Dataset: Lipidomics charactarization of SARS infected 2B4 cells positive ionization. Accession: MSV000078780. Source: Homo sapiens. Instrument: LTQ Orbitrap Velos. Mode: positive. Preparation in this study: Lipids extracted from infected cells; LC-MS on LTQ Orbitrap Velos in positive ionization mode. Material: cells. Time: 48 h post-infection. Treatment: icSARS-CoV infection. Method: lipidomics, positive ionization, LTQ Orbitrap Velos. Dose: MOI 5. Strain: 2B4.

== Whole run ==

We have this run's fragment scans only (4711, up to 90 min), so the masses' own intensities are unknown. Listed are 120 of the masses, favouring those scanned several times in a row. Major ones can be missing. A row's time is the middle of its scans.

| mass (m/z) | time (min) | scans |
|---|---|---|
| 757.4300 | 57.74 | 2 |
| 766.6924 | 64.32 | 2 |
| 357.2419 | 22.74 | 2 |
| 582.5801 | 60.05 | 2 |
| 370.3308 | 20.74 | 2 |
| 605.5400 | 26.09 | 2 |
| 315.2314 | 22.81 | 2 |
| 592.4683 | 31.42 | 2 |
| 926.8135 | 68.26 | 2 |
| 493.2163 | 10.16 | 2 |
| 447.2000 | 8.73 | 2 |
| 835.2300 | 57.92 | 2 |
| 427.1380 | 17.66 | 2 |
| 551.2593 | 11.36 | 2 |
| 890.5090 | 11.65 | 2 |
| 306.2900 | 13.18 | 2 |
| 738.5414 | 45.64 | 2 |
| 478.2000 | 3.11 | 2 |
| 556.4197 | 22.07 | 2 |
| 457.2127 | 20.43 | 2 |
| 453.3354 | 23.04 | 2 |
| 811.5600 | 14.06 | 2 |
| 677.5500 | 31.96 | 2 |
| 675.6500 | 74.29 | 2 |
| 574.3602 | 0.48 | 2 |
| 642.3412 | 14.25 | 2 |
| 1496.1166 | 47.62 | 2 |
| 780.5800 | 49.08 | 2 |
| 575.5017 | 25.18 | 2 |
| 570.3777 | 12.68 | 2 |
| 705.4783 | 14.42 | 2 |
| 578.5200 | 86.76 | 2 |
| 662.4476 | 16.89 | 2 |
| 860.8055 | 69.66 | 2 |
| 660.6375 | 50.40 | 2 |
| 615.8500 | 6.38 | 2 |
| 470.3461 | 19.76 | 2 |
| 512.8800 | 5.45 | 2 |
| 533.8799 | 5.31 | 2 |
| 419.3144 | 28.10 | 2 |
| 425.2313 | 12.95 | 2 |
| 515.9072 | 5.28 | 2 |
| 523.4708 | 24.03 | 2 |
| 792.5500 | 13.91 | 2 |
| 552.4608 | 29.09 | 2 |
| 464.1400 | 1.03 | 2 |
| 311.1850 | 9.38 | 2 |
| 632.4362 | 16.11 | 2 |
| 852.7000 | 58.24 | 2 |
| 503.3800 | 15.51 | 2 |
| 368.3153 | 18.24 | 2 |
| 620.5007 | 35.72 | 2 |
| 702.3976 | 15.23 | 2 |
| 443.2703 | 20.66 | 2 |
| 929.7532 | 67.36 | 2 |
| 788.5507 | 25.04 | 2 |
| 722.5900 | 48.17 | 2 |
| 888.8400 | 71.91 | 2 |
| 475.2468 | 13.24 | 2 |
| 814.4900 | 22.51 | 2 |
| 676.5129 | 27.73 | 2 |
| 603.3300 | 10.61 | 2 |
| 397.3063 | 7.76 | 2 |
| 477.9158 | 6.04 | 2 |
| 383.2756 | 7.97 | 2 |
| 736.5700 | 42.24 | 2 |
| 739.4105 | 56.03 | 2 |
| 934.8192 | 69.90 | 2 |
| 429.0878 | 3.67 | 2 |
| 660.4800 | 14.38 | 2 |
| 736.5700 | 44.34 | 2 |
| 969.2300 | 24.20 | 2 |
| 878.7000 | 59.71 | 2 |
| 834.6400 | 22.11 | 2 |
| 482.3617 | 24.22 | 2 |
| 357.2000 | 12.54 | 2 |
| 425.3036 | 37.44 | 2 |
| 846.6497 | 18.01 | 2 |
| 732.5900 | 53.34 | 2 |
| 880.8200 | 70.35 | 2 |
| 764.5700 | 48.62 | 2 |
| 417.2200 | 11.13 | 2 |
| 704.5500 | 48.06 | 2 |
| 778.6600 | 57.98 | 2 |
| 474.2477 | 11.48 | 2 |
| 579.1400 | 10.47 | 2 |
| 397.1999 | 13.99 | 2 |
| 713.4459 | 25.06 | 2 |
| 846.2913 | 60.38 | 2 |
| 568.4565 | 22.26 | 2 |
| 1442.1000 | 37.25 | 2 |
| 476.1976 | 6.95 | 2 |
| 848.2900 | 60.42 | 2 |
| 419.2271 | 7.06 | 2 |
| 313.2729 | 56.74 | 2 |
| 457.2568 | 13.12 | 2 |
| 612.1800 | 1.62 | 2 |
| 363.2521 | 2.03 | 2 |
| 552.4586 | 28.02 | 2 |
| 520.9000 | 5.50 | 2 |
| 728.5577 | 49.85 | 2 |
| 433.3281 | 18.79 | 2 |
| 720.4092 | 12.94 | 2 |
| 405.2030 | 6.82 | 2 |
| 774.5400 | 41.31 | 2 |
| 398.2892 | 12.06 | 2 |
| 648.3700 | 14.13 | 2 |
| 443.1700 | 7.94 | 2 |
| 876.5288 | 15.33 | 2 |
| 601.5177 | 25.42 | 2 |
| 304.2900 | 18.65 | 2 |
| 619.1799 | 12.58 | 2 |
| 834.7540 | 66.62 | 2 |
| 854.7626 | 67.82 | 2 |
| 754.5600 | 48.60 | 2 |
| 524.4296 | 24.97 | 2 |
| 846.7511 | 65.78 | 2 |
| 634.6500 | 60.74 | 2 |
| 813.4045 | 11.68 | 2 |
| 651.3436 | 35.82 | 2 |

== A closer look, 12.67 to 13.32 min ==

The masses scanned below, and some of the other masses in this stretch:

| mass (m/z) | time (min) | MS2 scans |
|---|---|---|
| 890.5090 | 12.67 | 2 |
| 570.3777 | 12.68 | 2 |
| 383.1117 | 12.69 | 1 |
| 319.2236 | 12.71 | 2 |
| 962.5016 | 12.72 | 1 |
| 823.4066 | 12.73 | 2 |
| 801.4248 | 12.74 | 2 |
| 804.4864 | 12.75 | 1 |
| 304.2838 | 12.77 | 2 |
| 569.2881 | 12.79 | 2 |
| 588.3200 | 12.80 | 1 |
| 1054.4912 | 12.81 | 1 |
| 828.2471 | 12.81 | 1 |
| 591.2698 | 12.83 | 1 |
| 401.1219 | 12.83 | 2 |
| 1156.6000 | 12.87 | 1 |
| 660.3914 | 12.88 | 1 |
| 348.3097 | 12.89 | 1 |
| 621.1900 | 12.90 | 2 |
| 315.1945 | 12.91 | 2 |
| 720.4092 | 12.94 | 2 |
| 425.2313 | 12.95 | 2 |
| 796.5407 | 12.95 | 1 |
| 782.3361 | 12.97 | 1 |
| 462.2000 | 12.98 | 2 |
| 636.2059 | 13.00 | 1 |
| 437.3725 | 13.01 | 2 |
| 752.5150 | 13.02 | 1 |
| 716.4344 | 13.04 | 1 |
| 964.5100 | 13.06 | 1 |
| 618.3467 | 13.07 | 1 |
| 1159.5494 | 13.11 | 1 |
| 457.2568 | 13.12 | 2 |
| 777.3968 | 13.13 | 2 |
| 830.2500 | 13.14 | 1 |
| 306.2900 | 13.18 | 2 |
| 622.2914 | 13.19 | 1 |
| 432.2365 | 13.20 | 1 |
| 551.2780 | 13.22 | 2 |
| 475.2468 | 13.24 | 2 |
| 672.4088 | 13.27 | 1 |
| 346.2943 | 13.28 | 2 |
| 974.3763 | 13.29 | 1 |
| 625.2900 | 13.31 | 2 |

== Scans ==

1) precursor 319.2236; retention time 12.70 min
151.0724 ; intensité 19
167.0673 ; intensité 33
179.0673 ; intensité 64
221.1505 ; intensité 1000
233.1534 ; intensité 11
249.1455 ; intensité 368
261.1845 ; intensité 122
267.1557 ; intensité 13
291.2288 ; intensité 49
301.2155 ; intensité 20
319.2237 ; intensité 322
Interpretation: Formula candidates: C18H32NaO3+, score 0.20.

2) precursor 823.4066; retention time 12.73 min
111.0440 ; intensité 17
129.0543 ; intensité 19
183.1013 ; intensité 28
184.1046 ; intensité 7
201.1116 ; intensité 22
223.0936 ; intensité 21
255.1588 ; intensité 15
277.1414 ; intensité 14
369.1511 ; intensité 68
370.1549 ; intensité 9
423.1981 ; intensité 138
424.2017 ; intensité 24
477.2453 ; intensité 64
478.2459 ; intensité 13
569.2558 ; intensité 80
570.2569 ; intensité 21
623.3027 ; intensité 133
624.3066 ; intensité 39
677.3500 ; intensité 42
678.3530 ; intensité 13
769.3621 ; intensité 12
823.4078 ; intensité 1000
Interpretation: Best ion formula, uncertain: C40H64NaO16+. Confidence 0.74.
Peak assignments: 823.4078 = C40H64NaO16+ (precursor); 677.3500 = C34H54NaO12+ loss of C6H10O4; 569.2558 = C26H42NaO12+; 477.2453 = C24H38NaO8+; 423.1981 = C20H32NaO8+; 369.1511 = C16H26NaO8+; 277.1414 = C14H22NaO4+; 255.1588 = C14H23O4+; 223.0936 = C10H16NaO4+; 201.1116 = C10H17O4+; 183.1013 = C10H15O3+; 129.0543 = C6H9O3+; 111.0440 = C6H7O2+

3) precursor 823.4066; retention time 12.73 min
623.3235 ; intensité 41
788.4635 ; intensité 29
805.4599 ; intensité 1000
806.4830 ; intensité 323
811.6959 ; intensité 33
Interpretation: Best ion formula, uncertain: C40H64NaO16+. A better scan would help confirm this.

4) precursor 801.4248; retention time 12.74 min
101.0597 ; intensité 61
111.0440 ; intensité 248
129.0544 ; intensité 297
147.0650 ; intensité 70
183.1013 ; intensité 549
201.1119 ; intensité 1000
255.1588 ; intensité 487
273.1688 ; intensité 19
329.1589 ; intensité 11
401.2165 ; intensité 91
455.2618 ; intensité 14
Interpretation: Best ion formula, uncertain: C40H65O16+. Confidence 0.82.
Possible structures (probability): 17% (AA-BD)2 cylic, O=C1CCCCC(=O)OCCCCOC(=O)CCCCC(=O)OCCCCO1 as [2M+H]+; 11% O=C1CCCCC(=O)OCCCCOC(=O)CCCCC(=O)OCCCCOC(=O)CCCCC(=O)OCCCCOC(=O)CCCCC(=O)OCCCCO1 as [M+H]+; 3% CC1COC(=O)CCCCC(=O)OCC(C)COC(=O)CCCCC(=O)OC1 as [2M+H]+ (in silico); 3% CC1OC(=O)CCCCC(=O)OC(C)C(C)OC(=O)CCCCC(=O)OC1C as [2M+H]+ (in silico); 66% not listed
Peak assignments: 401.2165 = C20H33O8+; 255.1588 = C14H23O4+; 201.1119 = C10H17O4+; 183.1013 = C10H15O3+; 147.0650 = C6H11O4+; 129.0544 = C6H9O3+; 111.0440 = C6H7O2+; 101.0597 = C5H9O2+

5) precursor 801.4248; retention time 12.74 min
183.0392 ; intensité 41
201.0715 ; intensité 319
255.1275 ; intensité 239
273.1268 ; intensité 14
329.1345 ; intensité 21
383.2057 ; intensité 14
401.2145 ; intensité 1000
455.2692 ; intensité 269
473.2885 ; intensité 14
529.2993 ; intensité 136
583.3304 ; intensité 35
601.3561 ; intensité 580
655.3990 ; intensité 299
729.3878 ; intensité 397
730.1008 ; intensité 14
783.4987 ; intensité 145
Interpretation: Best ion formula, uncertain: C40H65O16+. A better scan would help confirm this.

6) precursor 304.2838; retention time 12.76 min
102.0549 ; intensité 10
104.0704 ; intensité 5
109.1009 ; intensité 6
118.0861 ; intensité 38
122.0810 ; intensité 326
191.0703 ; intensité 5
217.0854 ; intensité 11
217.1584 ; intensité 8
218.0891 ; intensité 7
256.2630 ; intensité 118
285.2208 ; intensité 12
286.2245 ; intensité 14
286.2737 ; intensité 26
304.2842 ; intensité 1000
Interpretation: [M+H]+ of C17H37NO3; a weak lead is N,N-bis(2-hydroxyethyl)tridecan-1-amine oxide, CCCCCCCCCCCCC[N+]([O-])(CCO)CCO or something close to it. Confidence 0.68. Class: Organonitrogen compounds.
Peak assignments: 304.2842 = C17H38NO3+ (precursor); 286.2737 = C17H36NO2+ loss of H2O; 256.2630 = C16H34NO+ loss of CH4O2; 122.0810 = C4H12NO3+ loss of C13H26; 118.0861 = C5H12NO2+ loss of C12H26O

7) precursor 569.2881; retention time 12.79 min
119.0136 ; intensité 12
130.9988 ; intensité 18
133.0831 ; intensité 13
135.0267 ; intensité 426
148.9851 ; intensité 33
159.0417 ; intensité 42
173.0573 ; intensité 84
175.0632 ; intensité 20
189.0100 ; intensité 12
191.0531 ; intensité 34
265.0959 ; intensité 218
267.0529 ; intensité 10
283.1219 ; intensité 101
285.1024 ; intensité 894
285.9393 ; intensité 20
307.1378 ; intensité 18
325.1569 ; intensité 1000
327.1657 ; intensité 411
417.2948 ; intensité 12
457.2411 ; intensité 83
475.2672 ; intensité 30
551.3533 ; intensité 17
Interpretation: Best ion formula, uncertain: C36H41O6+. A better scan would help confirm this. Much of the strong signal is not assigned to this ion.

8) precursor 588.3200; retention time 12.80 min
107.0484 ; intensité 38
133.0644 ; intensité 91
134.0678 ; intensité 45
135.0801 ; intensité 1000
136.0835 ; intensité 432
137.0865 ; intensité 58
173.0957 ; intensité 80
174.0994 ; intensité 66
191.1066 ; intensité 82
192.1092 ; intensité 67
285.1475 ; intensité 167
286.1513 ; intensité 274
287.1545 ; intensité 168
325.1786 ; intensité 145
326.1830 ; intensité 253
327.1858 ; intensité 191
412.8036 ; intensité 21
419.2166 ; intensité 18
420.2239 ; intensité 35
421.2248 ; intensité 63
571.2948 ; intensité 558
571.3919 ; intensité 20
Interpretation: Neutral losses: NH3 to 571.2948. Fragments with one fitting formula: 135.0801 C9H11O+.

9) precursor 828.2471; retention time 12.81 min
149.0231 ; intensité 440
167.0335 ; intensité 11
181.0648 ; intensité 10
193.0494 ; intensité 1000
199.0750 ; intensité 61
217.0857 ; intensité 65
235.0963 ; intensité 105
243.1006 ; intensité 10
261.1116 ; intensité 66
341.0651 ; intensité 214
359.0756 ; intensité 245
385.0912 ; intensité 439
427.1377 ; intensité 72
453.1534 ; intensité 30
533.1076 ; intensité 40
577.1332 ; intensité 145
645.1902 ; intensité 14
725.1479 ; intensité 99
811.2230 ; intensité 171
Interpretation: C43H42NO16+; most likely C43H38O16 as [M+NH4]+. No structure assigned. Confidence 0.82.
Peak assignments: 811.2230 = C43H39O16+ loss of NH3; 725.1479 = C38H29O15+ loss of C5H13NO; 577.1332 = C30H25O12+; 427.1377 = C23H23O8+; 385.0912 = C20H17O8+; 359.0756 = C18H15O8+; 341.0651 = C18H13O7+; 261.1116 = C15H17O4+; 235.0963 = C13H15O4+; 217.0857 = C13H13O3+; 199.0750 = C13H11O2+; 193.0494 = C10H9O4+; 149.0231 = C8H5O3+

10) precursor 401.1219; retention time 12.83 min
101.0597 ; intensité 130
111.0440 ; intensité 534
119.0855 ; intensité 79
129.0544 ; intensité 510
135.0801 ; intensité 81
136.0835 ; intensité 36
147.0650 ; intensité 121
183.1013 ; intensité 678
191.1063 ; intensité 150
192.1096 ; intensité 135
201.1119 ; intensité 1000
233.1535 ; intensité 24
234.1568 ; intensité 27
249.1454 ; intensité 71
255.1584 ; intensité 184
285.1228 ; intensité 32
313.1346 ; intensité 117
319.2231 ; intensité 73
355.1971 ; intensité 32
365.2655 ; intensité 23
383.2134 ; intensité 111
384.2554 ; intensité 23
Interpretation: Fragments with one fitting formula: 135.0801 C9H11O+, 129.0544 C6H9O3+, 119.0855 C9H11+, 111.0440 C6H7O2+, 101.0597 C5H9O2+.

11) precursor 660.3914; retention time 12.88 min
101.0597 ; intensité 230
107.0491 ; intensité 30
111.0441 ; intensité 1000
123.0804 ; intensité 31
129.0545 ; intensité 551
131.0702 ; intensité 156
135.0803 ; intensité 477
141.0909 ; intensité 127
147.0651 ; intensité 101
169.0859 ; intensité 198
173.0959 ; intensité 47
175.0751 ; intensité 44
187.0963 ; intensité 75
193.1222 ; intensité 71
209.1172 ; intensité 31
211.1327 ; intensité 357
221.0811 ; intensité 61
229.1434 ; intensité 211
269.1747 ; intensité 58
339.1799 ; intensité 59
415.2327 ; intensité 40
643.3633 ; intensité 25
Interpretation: Fragments with one fitting formula: 147.0651 C6H11O4+, 141.0909 C8H13O2+, 135.0803 C9H11O+, 131.0702 C6H11O3+, 129.0545 C6H9O3+, 111.0441 C6H7O2+, 101.0597 C5H9O2+. Formula candidates: C33H58NO12+, score 0.20.

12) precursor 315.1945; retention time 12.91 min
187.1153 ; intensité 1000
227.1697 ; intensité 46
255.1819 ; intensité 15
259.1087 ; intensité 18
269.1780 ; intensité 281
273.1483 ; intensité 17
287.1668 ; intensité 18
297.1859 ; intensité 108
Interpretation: C20H27O3+; most likely C20H26O3 as [M+H]+. No structure assigned. Much of the strong signal is not assigned to this ion.

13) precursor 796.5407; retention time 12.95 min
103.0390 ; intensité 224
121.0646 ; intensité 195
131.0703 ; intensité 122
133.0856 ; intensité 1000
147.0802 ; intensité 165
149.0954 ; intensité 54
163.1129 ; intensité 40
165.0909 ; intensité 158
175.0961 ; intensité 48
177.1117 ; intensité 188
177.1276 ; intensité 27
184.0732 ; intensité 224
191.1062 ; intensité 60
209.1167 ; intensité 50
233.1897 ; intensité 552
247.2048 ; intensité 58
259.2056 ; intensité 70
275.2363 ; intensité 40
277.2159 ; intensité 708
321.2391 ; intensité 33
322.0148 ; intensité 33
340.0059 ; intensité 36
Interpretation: C40H78NO14+; most likely C40H74O14 as [M+NH4]+. No structure assigned. Confidence 0.90.
Possible structures for C40H74O14 [M+NH4]+ (probability): 46% Triton X-100.13, CC(C)(C)CC(C)(C)c1ccc(OCCOCCOCCOCCOCCOCCOCCOCCOCCOCCOCCOCCOCCO)cc1; 13% CCCCCCCCc1ccc(OCCOCCOCCOCCOCCOCCOCCOCCOCCOCCOCCOCCOCCO)cc1; 41% not listed
Peak assignments: 277.2159 = C18H29O2+; 259.2056 = C18H27O+; 247.2048 = C17H27O+; 233.1897 = C16H25O+; 209.1167 = C12H17O3+; 191.1062 = C12H15O2+; 177.1117 = C8H17O4+; 175.0961 = C8H15O4+; 165.0909 = C10H13O2+; 149.0954 = C10H13O+; 147.0802 = C10H11O+; 133.0856 = C6H13O3+; 131.0703 = C6H11O3+; 121.0646 = C8H9O+; 103.0390 = C4H7O3+

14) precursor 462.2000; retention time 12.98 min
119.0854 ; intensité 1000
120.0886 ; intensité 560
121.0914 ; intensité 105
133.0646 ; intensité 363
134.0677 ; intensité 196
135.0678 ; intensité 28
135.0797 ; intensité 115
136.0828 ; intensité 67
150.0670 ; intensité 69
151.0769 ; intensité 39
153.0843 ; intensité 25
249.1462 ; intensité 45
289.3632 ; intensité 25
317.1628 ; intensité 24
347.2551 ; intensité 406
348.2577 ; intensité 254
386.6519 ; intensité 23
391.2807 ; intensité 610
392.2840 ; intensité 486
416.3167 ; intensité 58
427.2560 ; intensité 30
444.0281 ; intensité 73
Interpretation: Best ion formula, uncertain: C26H28N3O5+. A better scan would help confirm this. Confidence 0.73.
Peak assignments: 135.0797 = C9H11O+; 133.0646 = C9H9O+; 119.0854 = C9H11+

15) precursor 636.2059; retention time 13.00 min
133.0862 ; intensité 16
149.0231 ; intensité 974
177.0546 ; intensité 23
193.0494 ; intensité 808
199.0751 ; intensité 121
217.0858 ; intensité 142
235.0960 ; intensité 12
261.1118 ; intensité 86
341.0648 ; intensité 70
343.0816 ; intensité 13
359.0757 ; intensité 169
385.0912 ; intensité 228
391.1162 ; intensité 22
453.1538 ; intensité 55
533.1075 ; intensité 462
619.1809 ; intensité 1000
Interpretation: C33H34NO12+; most likely C33H30O12 as [M+NH4]+. No structure assigned. Confidence 0.87.
Peak assignments: 619.1809 = C33H31O12+ loss of NH3; 533.1075 = C28H21O11+ loss of C5H13NO; 453.1538 = C25H25O8+ loss of C8H9NO4; 385.0912 = C20H17O8+; 359.0757 = C18H15O8+; 341.0648 = C18H13O7+; 261.1118 = C15H17O4+; 217.0858 = C13H13O3+; 199.0751 = C13H11O2+; 193.0494 = C10H9O4+; 149.0231 = C8H5O3+

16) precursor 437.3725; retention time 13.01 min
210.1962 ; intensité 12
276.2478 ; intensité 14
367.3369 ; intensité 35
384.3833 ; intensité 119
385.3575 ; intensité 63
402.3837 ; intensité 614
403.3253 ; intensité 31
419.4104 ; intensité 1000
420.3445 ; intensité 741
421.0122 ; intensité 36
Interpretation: Best ion formula, uncertain: C26H49N2O3+. A better scan would help confirm this. Much of the strong signal is not assigned to this ion.

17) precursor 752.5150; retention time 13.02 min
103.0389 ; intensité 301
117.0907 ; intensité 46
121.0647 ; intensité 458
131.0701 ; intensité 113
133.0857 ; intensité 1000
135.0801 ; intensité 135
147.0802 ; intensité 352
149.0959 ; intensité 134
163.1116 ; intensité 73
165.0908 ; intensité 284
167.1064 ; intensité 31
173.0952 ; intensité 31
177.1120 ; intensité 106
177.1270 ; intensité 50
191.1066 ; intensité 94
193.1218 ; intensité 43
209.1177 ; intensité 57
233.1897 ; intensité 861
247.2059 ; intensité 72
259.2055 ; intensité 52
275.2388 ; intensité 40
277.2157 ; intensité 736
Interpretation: [M+NH4]+ of C38H70O13; a weak lead is CC(C)(C)CC(C)(C)c1ccc(OCCOCCOCCOCCOCCOCCOCCOCCOCCOCCOCCOCCO)cc1 or something close to it. Confidence 0.51.
Possible structures for C38H70O13 [M+NH4]+ (probability): 42% CC(C)(C)CC(C)(C)c1ccc(OCCOCCOCCOCCOCCOCCOCCOCCOCCOCCOCCOCCO)cc1; 17% CCCCCCCCc1ccc(OCCOCCOCCOCCOCCOCCOCCOCCOCCOCCOCCOCCO)cc1; 41% not listed
Peak assignments: 277.2157 = C18H29O2+; 259.2055 = C18H27O+; 247.2059 = C17H27O+; 233.1897 = C16H25O+; 209.1177 = C12H17O3+; 193.1218 = C12H17O2+; 191.1066 = C12H15O2+; 177.1270 = C12H17O+; 177.1120 = C8H17O4+; 165.0908 = C10H13O2+; 163.1116 = C11H15O+; 149.0959 = C10H13O+; 147.0802 = C10H11O+; 135.0801 = C9H11O+; 133.0857 = C6H13O3+; 131.0701 = C6H11O3+; 121.0647 = C8H9O+; 117.0907 = C6H13O2+; 103.0389 = C4H7O3+

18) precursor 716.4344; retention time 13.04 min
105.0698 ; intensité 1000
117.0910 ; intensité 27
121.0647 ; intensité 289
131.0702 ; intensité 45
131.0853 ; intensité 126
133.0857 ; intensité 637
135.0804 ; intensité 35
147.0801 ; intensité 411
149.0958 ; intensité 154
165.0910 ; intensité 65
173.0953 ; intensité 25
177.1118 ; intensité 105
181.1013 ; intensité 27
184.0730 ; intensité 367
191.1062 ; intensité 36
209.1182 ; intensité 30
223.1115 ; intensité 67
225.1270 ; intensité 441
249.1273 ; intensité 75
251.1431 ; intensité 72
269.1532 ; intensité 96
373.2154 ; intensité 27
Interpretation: Formula candidates: C40H62NO10+, score 0.54; C33H67NO13P+, score 0.12. If C40H62NO10+: assigned ions: 269.1532 C18H21O2+, 251.1431 C18H19O+, 249.1273 C18H17O+, 225.1270 C16H17O+, 223.1115 C16H15O+, 165.0910 C10H13O2+, 149.0958 C10H13O+, 147.0801 C10H11O+, 131.0853 C10H11+, 131.0702 C6H11O3+, 121.0647 C8H9O+, 105.0698 C8H9+.

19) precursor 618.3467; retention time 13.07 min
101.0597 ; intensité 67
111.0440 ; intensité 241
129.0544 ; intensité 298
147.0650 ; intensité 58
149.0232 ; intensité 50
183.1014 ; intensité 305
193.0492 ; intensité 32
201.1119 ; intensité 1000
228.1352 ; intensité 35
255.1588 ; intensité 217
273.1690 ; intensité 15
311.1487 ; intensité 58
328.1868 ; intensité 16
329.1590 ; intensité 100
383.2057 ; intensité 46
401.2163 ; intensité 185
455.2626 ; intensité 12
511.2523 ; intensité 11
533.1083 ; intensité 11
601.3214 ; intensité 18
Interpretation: (AA-BD)3 cyclic, O=C1CCCCC(=O)OCCCCOC(=O)CCCCC(=O)OCCCCOC(=O)CCCCC(=O)OCCCCO1 or a close isomer (C30H48O12, [M+NH4]+). Confidence 0.93. Class: Carboxylic acids and derivatives.
Possible structures for C30H48O12 [M+NH4]+ (probability): 41% (AA-BD)3 cyclic, O=C1CCCCC(=O)OCCCCOC(=O)CCCCC(=O)OCCCCOC(=O)CCCCC(=O)OCCCCO1; 59% not listed
Peak assignments: 401.2163 = C20H33O8+; 383.2057 = C20H31O7+; 329.1590 = C16H25O7+; 311.1487 = C16H23O6+; 255.1588 = C14H23O4+; 201.1119 = C10H17O4+; 183.1014 = C10H15O3+; 149.0232 = C8H5O3+; 147.0650 = C6H11O4+; 129.0544 = C6H9O3+; 111.0440 = C6H7O2+; 101.0597 = C5H9O2+

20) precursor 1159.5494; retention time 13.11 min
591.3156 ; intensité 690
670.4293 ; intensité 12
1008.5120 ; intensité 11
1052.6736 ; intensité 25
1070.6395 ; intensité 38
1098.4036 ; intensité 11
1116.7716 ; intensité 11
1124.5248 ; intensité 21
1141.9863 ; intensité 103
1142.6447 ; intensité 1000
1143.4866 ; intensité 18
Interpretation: Best ion formula, uncertain: C72H80NaO12+. Another ion of the same compound would help confirm this. Much of the strong signal is not assigned to this ion.

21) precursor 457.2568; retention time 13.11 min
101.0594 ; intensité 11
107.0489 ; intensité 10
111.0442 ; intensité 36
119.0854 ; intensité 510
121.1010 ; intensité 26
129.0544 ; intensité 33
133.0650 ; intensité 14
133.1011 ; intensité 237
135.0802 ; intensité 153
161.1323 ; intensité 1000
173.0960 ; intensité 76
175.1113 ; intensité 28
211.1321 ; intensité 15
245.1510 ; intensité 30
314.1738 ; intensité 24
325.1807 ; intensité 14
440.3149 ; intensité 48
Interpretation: Best ion formula, uncertain: C27H37O6+. A better scan would help confirm this. Confidence 0.78.
Peak assignments: 173.0960 = C12H13O+; 161.1323 = C12H17+; 135.0802 = C9H11O+; 133.1011 = C10H13+; 119.0854 = C9H11+

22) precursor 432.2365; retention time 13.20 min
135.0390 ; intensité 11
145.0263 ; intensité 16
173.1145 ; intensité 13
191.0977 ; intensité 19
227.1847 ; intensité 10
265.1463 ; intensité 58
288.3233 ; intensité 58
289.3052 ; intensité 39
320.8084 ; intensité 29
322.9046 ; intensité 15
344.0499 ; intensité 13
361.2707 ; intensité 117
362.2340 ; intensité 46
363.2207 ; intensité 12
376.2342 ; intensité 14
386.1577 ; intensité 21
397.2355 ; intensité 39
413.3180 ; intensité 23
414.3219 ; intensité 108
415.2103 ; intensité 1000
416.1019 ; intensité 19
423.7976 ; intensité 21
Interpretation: Neutral losses: NH3 to 415.2103.

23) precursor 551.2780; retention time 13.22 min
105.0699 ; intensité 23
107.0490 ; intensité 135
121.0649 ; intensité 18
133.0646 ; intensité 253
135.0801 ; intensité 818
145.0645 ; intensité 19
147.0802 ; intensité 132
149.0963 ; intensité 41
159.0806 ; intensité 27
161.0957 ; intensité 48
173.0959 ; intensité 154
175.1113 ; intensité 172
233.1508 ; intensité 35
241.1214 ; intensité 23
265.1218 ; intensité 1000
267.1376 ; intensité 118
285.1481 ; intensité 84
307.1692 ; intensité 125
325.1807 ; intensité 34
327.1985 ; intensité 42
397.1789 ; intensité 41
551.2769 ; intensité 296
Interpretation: Formula candidates: C36H39O5+, score 0.57. If right, neutral C36H38O5, [M+H]+. If C36H39O5+: fragments: 397.1789 C27H25O3+, 307.1692 C21H23O2+, 285.1481 C18H21O3+, 267.1376 C18H19O2+, 265.1218 C18H17O2+, 175.1113 C12H15O+, 173.0959 C12H13O+, 161.0957 C11H13O+, 149.0963 C10H13O+, 147.0802 C10H11O+, 135.0801 C9H11O+, 133.0646 C9H9O+, 107.0490 C7H7O+.

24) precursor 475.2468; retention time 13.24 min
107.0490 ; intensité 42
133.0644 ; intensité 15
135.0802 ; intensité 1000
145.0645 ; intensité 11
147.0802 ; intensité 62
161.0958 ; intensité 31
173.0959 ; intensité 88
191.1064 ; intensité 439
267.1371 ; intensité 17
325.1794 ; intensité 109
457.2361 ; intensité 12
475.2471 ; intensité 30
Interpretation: Best ion formula, uncertain: C30H35O5+. Confidence 0.68.
Peak assignments: 475.2471 = C30H35O5+ (precursor); 325.1794 = C21H25O3+ loss of C9H10O2; 191.1064 = C12H15O2+; 173.0959 = C12H13O+; 147.0802 = C10H11O+; 135.0802 = C9H11O+; 107.0490 = C7H7O+

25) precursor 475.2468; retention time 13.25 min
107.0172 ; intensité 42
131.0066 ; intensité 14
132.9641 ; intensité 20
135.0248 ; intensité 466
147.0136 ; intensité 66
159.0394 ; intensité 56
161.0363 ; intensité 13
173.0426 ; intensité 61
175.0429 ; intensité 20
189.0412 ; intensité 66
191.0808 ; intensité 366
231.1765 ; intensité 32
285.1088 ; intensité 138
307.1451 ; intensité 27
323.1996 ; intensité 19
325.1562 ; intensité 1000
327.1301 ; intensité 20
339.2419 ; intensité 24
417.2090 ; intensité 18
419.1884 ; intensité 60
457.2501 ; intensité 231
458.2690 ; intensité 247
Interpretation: Best ion formula, uncertain: C30H35O5+. Another ion of the same compound would help confirm this. Much of the strong signal is not assigned to this ion.

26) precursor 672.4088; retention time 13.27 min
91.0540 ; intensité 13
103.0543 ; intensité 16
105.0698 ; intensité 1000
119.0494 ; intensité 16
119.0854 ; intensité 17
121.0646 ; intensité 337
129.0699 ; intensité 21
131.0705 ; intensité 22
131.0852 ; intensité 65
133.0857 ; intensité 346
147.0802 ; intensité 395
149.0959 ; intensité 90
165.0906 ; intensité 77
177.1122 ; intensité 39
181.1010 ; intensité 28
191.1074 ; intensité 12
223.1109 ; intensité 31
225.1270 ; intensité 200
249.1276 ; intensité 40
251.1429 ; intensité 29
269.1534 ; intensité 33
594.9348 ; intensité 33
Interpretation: C38H58NO9+; most likely C38H54O9 as [M+NH4]+. No structure assigned. Confidence 0.74.
Possible structures for C38H54O9 [M+NH4]+ (probability): 15% CC(OCCOCCOCCOCCOCCOCCOCCOCCOc1ccc(C(C)c2ccccc2)cc1)c1ccccc1 (in silico); 85% not listed
Peak assignments: 249.1276 = C18H17O+; 225.1270 = C16H17O+; 165.0906 = C10H13O2+; 149.0959 = C10H13O+; 147.0802 = C10H11O+; 131.0852 = C10H11+; 121.0646 = C8H9O+; 105.0698 = C8H9+

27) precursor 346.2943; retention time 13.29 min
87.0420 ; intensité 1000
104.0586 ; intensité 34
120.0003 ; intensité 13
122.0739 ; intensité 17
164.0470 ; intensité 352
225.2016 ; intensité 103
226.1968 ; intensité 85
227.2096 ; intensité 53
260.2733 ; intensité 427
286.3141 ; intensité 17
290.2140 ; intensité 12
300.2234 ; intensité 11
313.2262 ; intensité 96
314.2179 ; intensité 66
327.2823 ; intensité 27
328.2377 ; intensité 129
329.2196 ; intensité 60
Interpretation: Ion formula C19H40NO4+; adduct and structure open. A better scan would help confirm this. Much of the strong signal is not assigned to this ion.

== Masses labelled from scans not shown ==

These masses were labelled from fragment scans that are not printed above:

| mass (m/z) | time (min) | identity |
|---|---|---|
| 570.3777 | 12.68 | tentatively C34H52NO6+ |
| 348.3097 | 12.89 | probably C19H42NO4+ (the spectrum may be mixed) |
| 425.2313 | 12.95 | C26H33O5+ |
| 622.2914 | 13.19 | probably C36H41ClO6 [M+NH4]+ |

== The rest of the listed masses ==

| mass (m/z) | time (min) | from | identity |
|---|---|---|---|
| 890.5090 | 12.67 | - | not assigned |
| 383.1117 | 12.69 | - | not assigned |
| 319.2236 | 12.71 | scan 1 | not assigned |
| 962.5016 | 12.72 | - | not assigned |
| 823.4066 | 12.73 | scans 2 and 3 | tentatively C40H64NaO16+ |
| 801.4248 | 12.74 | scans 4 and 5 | tentatively C40H65O16+ |
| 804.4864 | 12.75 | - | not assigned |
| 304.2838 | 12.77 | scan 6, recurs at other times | tentatively N,N-bis(2-hydroxyethyl)tridecan-1-amine oxide or an isomer, C17H37NO3 [M+H]+, usually a lab contaminant (perhaps background, or a peak's tail) |
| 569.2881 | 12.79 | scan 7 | tentatively C36H41O6+ (the spectrum may be mixed) |
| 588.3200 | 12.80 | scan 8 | not assigned |
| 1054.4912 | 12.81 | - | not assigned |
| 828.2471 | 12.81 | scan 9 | probably C43H38O16 [M+NH4]+ |
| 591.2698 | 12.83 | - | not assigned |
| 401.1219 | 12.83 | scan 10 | not assigned |
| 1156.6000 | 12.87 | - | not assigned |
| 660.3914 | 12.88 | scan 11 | not assigned |
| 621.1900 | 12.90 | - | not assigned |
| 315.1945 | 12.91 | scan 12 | probably C20H26O3 [M+H]+ (the spectrum may be mixed) |
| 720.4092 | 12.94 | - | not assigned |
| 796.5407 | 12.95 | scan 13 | probably C40H74O14 [M+NH4]+ |
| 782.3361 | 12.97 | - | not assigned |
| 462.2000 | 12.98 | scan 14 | tentatively C26H28N3O5+ |
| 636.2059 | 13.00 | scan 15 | probably C33H30O12 [M+NH4]+ |
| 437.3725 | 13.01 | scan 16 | tentatively C26H49N2O3+ (the spectrum may be mixed) |
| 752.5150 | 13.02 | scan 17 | tentatively CC(C)(C)CC(C)(C)c1ccc(OCCOCCOCCOCCOCCOCCOCCOCCOCCOCCOCCOCCO)cc1 or an isomer, C38H70O13 [M+NH4]+, usually a lab contaminant |
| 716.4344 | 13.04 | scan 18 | not assigned |
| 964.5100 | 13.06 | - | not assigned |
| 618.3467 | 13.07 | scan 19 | (AA-BD)3 cyclic or an isomer, C30H48O12 [M+NH4]+, usually a lab contaminant |
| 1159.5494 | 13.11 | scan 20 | tentatively C72H80NaO12+ (the spectrum may be mixed) |
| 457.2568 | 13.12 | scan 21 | tentatively C27H37O6+ |
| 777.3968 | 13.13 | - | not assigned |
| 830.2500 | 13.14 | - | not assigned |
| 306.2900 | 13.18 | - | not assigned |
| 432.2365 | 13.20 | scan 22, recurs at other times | not assigned (perhaps background, or a peak's tail) |
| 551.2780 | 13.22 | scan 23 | not assigned |
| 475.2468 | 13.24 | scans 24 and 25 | tentatively C30H35O5+ |
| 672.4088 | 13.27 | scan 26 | probably C38H54O9 [M+NH4]+ |
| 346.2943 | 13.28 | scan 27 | probably C19H40NO4+ (the spectrum may be mixed) |
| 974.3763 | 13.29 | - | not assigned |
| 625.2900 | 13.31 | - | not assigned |